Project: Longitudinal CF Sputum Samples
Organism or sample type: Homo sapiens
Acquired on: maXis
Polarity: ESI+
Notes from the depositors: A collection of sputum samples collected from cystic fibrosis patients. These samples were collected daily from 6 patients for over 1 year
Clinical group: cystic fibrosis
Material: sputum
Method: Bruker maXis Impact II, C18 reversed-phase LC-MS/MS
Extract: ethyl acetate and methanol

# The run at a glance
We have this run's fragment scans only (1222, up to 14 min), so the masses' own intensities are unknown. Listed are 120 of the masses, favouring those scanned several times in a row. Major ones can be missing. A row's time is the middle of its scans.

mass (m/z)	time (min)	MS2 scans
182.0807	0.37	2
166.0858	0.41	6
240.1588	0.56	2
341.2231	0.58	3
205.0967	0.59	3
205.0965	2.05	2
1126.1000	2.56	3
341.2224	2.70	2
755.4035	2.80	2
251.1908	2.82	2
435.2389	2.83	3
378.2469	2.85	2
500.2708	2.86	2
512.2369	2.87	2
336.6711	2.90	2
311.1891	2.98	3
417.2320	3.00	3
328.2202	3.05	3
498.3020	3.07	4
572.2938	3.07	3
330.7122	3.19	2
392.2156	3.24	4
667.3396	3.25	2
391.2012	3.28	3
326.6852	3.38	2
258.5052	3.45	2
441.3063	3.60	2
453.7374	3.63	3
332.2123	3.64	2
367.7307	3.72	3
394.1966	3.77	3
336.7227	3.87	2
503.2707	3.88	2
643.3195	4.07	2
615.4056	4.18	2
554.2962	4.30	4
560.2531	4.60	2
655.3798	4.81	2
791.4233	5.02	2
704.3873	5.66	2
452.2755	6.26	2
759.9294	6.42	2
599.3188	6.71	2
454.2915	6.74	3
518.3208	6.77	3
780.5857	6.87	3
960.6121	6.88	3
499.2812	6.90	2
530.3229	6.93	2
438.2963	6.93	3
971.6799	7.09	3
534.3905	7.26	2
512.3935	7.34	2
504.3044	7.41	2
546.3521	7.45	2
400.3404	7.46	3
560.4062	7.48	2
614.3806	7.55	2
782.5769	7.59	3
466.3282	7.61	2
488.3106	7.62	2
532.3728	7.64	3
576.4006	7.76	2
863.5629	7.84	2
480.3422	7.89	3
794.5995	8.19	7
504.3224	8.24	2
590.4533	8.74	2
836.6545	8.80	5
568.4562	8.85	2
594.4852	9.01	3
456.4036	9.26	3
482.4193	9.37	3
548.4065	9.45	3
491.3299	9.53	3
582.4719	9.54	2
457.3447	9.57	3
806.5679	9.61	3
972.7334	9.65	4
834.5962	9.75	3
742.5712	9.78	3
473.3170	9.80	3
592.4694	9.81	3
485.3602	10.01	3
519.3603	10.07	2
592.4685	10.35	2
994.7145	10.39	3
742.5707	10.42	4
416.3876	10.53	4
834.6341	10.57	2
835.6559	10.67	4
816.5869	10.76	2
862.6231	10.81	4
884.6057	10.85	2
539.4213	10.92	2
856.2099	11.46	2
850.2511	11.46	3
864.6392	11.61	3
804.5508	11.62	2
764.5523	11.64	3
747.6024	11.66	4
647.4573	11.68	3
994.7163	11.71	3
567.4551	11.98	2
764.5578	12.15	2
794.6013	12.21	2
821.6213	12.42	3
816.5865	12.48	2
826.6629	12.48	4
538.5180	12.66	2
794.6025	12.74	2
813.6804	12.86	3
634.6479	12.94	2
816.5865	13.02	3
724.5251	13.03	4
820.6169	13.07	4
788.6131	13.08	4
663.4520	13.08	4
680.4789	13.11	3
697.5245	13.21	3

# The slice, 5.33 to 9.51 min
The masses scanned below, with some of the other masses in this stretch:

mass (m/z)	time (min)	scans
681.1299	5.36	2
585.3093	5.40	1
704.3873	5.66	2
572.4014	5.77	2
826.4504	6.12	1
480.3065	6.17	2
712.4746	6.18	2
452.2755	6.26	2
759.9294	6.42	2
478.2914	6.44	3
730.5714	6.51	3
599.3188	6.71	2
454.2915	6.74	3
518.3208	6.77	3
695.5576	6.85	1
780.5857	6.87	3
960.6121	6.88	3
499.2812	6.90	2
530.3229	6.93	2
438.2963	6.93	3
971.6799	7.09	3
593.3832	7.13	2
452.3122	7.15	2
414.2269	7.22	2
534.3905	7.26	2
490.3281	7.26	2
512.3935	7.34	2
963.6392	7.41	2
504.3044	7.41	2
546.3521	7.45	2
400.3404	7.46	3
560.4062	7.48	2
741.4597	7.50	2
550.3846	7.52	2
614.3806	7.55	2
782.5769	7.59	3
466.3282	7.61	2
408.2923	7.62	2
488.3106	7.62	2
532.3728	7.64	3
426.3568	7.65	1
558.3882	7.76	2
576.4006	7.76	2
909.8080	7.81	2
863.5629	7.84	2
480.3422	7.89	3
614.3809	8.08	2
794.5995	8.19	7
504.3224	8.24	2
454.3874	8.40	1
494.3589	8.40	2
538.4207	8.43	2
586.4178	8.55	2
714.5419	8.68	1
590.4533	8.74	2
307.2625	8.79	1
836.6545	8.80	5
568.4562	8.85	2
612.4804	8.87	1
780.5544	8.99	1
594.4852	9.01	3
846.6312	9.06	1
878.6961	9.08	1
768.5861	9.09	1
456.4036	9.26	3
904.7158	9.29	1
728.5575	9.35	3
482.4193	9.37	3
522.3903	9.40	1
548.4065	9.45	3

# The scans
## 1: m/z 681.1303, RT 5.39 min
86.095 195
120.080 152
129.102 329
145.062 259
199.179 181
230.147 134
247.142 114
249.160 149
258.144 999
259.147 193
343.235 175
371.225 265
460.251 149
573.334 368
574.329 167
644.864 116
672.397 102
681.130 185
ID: By mass alone: 129.102 C6H13N2O+, 120.080 C8H10N+. Commonly read as 120.080 (phenylalanine immonium), though other structures fit. No confident formula. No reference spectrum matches.

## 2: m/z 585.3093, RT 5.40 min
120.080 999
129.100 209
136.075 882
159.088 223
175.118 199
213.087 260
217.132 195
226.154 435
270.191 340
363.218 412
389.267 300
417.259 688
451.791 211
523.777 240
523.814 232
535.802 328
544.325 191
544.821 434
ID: By mass alone: 136.075 C8H10NO+, 120.080 C8H10N+. Commonly read as 136.075 (tyrosine immonium), 120.080 (phenylalanine immonium), though other structures fit. No confident formula. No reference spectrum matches.

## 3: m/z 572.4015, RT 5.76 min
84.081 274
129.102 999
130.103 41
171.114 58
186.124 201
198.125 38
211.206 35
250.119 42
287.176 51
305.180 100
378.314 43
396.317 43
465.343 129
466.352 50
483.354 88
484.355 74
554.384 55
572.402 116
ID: C28H54N5O7+; most likely C28H53N5O7 as [M+H]+. No structure assigned. Likely class: Polypeptides.
Peak formulas, by exact mass: 84.081 C5H10N+; 129.102 C6H13N2O+; 396.317 C17H42N5O5+; 465.343 C25H45N4O4+; 483.354 C25H47N4O5+; 572.402 C28H54N5O7+ precursor
Structure candidates for C28H53N5O7 [M+H]+, most likely first: CCCCCCCCCCCCCC(=O)NCC(=O)NC(CCCCN)C(=O)NC(CO)C(=O)NC(C)C(=O)O (in silico), p=0.12; not listed, p=0.88

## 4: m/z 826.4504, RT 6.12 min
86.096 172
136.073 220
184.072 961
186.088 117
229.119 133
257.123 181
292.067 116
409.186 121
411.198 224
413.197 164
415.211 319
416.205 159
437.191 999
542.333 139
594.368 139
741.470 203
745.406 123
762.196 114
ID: By mass alone: 86.096 C5H12N+. No confident formula. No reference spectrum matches.

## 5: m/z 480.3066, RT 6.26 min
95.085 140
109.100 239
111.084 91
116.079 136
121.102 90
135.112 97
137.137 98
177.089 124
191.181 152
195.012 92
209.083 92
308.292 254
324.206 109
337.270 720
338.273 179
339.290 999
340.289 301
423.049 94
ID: [M+H]+ of LPE 18:1, C23H46NO7P (rule-based lipid annotation). The chain is known only by its carbons and double bonds.
Peak formulas, by exact mass: 95.085 C7H11+; 109.100 C8H13+; 121.102 C9H13+

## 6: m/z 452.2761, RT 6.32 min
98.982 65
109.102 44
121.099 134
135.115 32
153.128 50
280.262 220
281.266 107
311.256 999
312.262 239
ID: LPE 16:1, C21H42NO7P, [M+H]+; lysophosphatidylethanolamine by its class-specific fragments. Double-bond position and branching are not determined.
Peak formulas, by exact mass: 109.102 C8H13+; 153.128 C10H17O+

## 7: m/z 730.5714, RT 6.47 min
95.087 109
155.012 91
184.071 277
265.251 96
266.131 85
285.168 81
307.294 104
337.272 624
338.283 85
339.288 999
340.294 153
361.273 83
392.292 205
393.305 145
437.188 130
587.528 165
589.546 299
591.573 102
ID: Tentative composition C41H81NO7P+. Likely class: Glycerophospholipids.
Peak formulas, by exact mass: 265.251 C18H33O+; 337.272 C21H37O3+; 338.283 C24H36N+; 339.288 C21H39O3+; 361.273 C23H37O3+; 392.292 C20H43NO4P+

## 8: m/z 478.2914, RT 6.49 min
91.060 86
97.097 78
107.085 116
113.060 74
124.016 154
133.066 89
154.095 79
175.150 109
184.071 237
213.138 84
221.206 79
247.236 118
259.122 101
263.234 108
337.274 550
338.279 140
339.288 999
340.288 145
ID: Composition C23H45NO7P+; not identified further. A better scan would help confirm this.
Peak formulas, by exact mass: 107.085 C8H11+; 113.060 C6H9O2+; 124.016 C2H7NO3P+; 337.274 C21H37O3+; 339.288 C21H39O3+

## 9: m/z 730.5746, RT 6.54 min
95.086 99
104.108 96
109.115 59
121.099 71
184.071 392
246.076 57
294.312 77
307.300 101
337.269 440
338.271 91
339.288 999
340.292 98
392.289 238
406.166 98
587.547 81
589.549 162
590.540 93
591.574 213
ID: Tentative composition C41H81NO7P+.

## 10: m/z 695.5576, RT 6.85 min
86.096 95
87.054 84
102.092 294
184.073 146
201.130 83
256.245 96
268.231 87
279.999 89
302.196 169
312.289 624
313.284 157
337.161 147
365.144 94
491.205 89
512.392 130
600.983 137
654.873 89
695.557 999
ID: By mass alone: 102.092 C5H12NO+. No confident formula. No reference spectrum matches.

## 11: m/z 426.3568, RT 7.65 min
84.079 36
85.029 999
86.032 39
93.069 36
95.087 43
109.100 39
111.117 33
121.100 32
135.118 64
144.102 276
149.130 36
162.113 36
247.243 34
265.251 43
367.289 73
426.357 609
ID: Composition C25H48NO4+; not identified further. Likely class: Fatty Acyls.
Peak formulas, by exact mass: 85.029 C4H5O2+; 144.102 C7H14NO2+; 426.357 C25H48NO4+ precursor

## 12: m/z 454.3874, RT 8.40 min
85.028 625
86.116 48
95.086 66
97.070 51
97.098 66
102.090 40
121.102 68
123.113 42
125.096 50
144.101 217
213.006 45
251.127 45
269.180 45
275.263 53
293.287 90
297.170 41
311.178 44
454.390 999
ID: Composition C27H52NO4+; not identified further.
Peak formulas, by exact mass: 85.028 C4H5O2+; 95.086 C7H11+; 125.096 C8H13O+; 144.101 C7H14NO2+; 454.390 C27H52NO4+ precursor

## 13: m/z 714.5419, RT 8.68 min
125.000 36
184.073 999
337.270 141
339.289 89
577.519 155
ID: Level 3: PC O-32:3 | C40H76NO7P | [M+H]+. Only the total of carbons and double bonds is known.
Peak formulas, by exact mass: 184.073 C5H15NO4P+; 339.289 C21H39O3+; 577.519 C37H69O4+

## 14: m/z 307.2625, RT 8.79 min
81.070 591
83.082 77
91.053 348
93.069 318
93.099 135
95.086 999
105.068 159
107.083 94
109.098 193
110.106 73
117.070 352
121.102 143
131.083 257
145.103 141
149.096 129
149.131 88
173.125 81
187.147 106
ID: Composition C20H35O2+; not identified further.
Peak formulas, by exact mass: 81.070 C6H9+; 93.069 C7H9+; 95.086 C7H11+; 117.070 C9H9+; 121.102 C9H13+; 149.096 C10H13O+; 149.131 C11H17+

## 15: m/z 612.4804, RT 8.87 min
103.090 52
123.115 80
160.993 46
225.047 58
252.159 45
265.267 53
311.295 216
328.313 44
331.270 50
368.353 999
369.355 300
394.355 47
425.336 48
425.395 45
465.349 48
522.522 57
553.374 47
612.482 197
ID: Tentative composition C35H66NO7+. A better scan would help confirm this.

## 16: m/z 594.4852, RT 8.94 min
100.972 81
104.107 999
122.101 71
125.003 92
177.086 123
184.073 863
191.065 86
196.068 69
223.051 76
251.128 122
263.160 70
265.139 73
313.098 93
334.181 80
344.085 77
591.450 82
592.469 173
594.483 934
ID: Tentatively the lipid LPC O-24:0 (C32H68NO6P, [M+H]+).
Peak formulas, by exact mass: 104.107 C5H14NO+; 184.073 C5H15NO4P+; 594.483 C32H69NO6P+ precursor

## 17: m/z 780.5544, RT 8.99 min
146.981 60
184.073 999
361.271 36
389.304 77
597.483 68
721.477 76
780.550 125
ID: Tentatively the lipid PC 36:5 (C44H78NO8P, [M+H]+). A better scan would help confirm this.
Peak formulas, by exact mass: 184.073 C5H15NO4P+; 389.304 C25H41O3+; 597.483 C32H70O7P+; 721.477 C41H70O8P+; 780.550 C44H79NO8P+ precursor

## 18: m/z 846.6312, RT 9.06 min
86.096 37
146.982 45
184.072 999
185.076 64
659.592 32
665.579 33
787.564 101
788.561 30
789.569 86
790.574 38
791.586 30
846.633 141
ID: Tentatively the lipid PC O-42:7 (C50H88NO7P, [M+H]+). A better scan would help confirm this.
Peak formulas, by exact mass: 184.072 C5H15NO4P+; 787.564 C47H80O7P+; 846.633 C50H89NO7P+ precursor

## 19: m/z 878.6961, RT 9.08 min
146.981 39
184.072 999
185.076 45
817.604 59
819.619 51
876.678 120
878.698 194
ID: C52H97NO7P+; most likely C52H96NO7P as [M+H]+. No structure assigned.
Peak formulas, by exact mass: 184.072 C5H15NO4P+; 878.698 C52H97NO7P+ precursor

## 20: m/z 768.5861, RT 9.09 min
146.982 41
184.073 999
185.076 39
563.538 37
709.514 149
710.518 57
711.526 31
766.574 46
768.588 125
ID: Tentative composition C44H83NO7P+. A better scan would help confirm this.
Peak formulas, by exact mass: 184.073 C5H15NO4P+; 709.514 C41H74O7P+; 768.588 C44H83NO7P+ precursor

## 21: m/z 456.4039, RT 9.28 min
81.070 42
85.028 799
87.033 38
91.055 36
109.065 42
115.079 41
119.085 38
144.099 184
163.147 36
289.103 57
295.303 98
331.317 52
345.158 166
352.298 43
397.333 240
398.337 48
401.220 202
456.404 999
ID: Tentative composition C27H54NO4+.

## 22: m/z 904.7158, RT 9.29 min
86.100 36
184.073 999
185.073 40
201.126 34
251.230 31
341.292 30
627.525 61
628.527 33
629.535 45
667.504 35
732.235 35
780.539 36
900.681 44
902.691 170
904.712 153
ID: C54H99NO7P+; most likely C54H98NO7P as [M+H]+. No structure assigned. Likely class: Glycerophospholipids.
Peak formulas, by exact mass: 184.073 C5H15NO4P+; 904.712 C54H99NO7P+ precursor

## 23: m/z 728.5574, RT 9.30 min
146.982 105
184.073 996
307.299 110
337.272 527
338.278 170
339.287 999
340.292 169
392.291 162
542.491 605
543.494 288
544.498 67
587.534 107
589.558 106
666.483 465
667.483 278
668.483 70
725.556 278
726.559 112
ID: Tentative composition C41H79NO7P+.
Peak formulas, by exact mass: 184.073 C5H15NO4P+; 307.299 C21H39O+; 337.272 C21H37O3+; 392.291 C20H43NO4P+; 542.491 C36H64NO2+; 666.483 C38H69NO6P+

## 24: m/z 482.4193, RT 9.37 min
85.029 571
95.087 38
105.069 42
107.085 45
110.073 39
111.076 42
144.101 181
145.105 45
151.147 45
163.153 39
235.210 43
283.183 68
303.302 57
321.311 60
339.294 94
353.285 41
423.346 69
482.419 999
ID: Level 3: CAR 22:1 | C29H55NO4 | [M+H]+. Double-bond position and branching are not determined.
Peak formulas, by exact mass: 105.069 C8H9+; 107.085 C8H11+; 423.346 C26H47O4+; 482.419 C29H56NO4+ precursor

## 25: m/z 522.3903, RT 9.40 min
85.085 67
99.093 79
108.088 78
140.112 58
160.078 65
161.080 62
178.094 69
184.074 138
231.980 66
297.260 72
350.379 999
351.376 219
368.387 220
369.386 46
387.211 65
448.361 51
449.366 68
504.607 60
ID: Tentative composition C27H57NO6P+. A better scan would help confirm this.

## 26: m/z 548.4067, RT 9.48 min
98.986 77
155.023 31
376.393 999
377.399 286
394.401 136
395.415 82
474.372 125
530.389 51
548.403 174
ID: Tentatively the lipid LPE O-24:2 (C29H58NO6P, [M+H]+). A better scan would help confirm this.
Peak formulas, by exact mass: 376.393 C26H50N+; 548.403 C29H59NO6P+ precursor

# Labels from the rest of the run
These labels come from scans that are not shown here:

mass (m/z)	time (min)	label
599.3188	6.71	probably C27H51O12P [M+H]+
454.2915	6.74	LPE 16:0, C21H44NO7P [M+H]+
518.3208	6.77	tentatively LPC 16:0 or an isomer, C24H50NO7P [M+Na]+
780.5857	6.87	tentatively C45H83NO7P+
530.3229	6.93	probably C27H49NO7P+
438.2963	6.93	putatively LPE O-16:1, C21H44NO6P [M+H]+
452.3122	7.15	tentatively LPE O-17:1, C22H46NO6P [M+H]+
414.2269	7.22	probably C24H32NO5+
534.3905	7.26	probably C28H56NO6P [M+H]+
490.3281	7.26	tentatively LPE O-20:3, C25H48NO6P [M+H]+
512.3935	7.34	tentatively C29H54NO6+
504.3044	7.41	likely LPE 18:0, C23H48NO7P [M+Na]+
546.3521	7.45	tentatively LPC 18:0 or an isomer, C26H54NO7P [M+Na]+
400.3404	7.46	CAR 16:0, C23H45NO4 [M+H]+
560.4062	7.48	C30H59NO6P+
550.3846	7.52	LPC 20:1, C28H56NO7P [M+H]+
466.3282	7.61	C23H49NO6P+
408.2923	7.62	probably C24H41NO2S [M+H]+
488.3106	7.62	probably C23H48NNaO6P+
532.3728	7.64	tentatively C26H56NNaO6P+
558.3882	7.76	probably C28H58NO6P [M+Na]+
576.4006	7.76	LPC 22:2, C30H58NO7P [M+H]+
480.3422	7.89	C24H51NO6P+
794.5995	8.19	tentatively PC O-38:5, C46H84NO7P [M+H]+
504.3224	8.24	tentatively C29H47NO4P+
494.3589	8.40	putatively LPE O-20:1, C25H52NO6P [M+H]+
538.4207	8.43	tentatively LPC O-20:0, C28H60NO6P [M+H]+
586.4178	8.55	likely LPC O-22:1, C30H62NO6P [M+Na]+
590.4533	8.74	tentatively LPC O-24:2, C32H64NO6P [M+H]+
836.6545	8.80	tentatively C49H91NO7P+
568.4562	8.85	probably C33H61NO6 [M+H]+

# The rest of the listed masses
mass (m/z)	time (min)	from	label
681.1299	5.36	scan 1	unknown
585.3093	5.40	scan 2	unknown
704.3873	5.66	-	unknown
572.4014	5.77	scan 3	probably C28H53N5O7 [M+H]+
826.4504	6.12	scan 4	unknown
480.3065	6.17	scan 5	LPE 18:1, C23H46NO7P [M+H]+
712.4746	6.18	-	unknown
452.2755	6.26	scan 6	LPE 16:1, C21H42NO7P [M+H]+
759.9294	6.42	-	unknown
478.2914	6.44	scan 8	probably C23H45NO7P+
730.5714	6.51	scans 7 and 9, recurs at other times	tentatively C41H81NO7P+ (perhaps background, or a peak's tail)
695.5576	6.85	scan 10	unknown
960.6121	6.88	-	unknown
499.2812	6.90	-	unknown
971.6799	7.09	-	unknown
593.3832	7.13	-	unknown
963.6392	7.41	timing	probably [2M+H]+ of the molecule that gives 504.3044 (likely LPE 18:0)
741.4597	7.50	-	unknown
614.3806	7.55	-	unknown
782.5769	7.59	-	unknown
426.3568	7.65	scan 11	C25H48NO4+
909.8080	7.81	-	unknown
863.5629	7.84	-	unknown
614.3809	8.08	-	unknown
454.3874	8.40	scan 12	C27H52NO4+
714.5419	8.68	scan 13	PC O-32:3, C40H76NO7P [M+H]+
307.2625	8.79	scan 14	C20H35O2+
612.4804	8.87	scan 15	tentatively C35H66NO7+
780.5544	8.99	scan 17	tentatively PC 36:5, C44H78NO8P [M+H]+
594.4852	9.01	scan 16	tentatively LPC O-24:0, C32H68NO6P [M+H]+
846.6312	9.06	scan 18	tentatively PC O-42:7, C50H88NO7P [M+H]+
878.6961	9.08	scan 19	probably C52H96NO7P [M+H]+
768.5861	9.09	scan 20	tentatively C44H83NO7P+
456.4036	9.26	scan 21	tentatively C27H54NO4+
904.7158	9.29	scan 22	probably C54H98NO7P [M+H]+
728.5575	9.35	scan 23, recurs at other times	tentatively C41H79NO7P+ (perhaps background, or a peak's tail)
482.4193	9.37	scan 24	CAR 22:1, C29H55NO4 [M+H]+
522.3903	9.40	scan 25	tentatively C27H57NO6P+
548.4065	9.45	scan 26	tentatively LPE O-24:2, C29H58NO6P [M+H]+

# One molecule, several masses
- At 7.41 min, 2 masses probably come from one molecule, likely LPE 18:0 (C23H48NO7P): 504.3044 [M+Na]+ and 963.6392 [2M+H]+.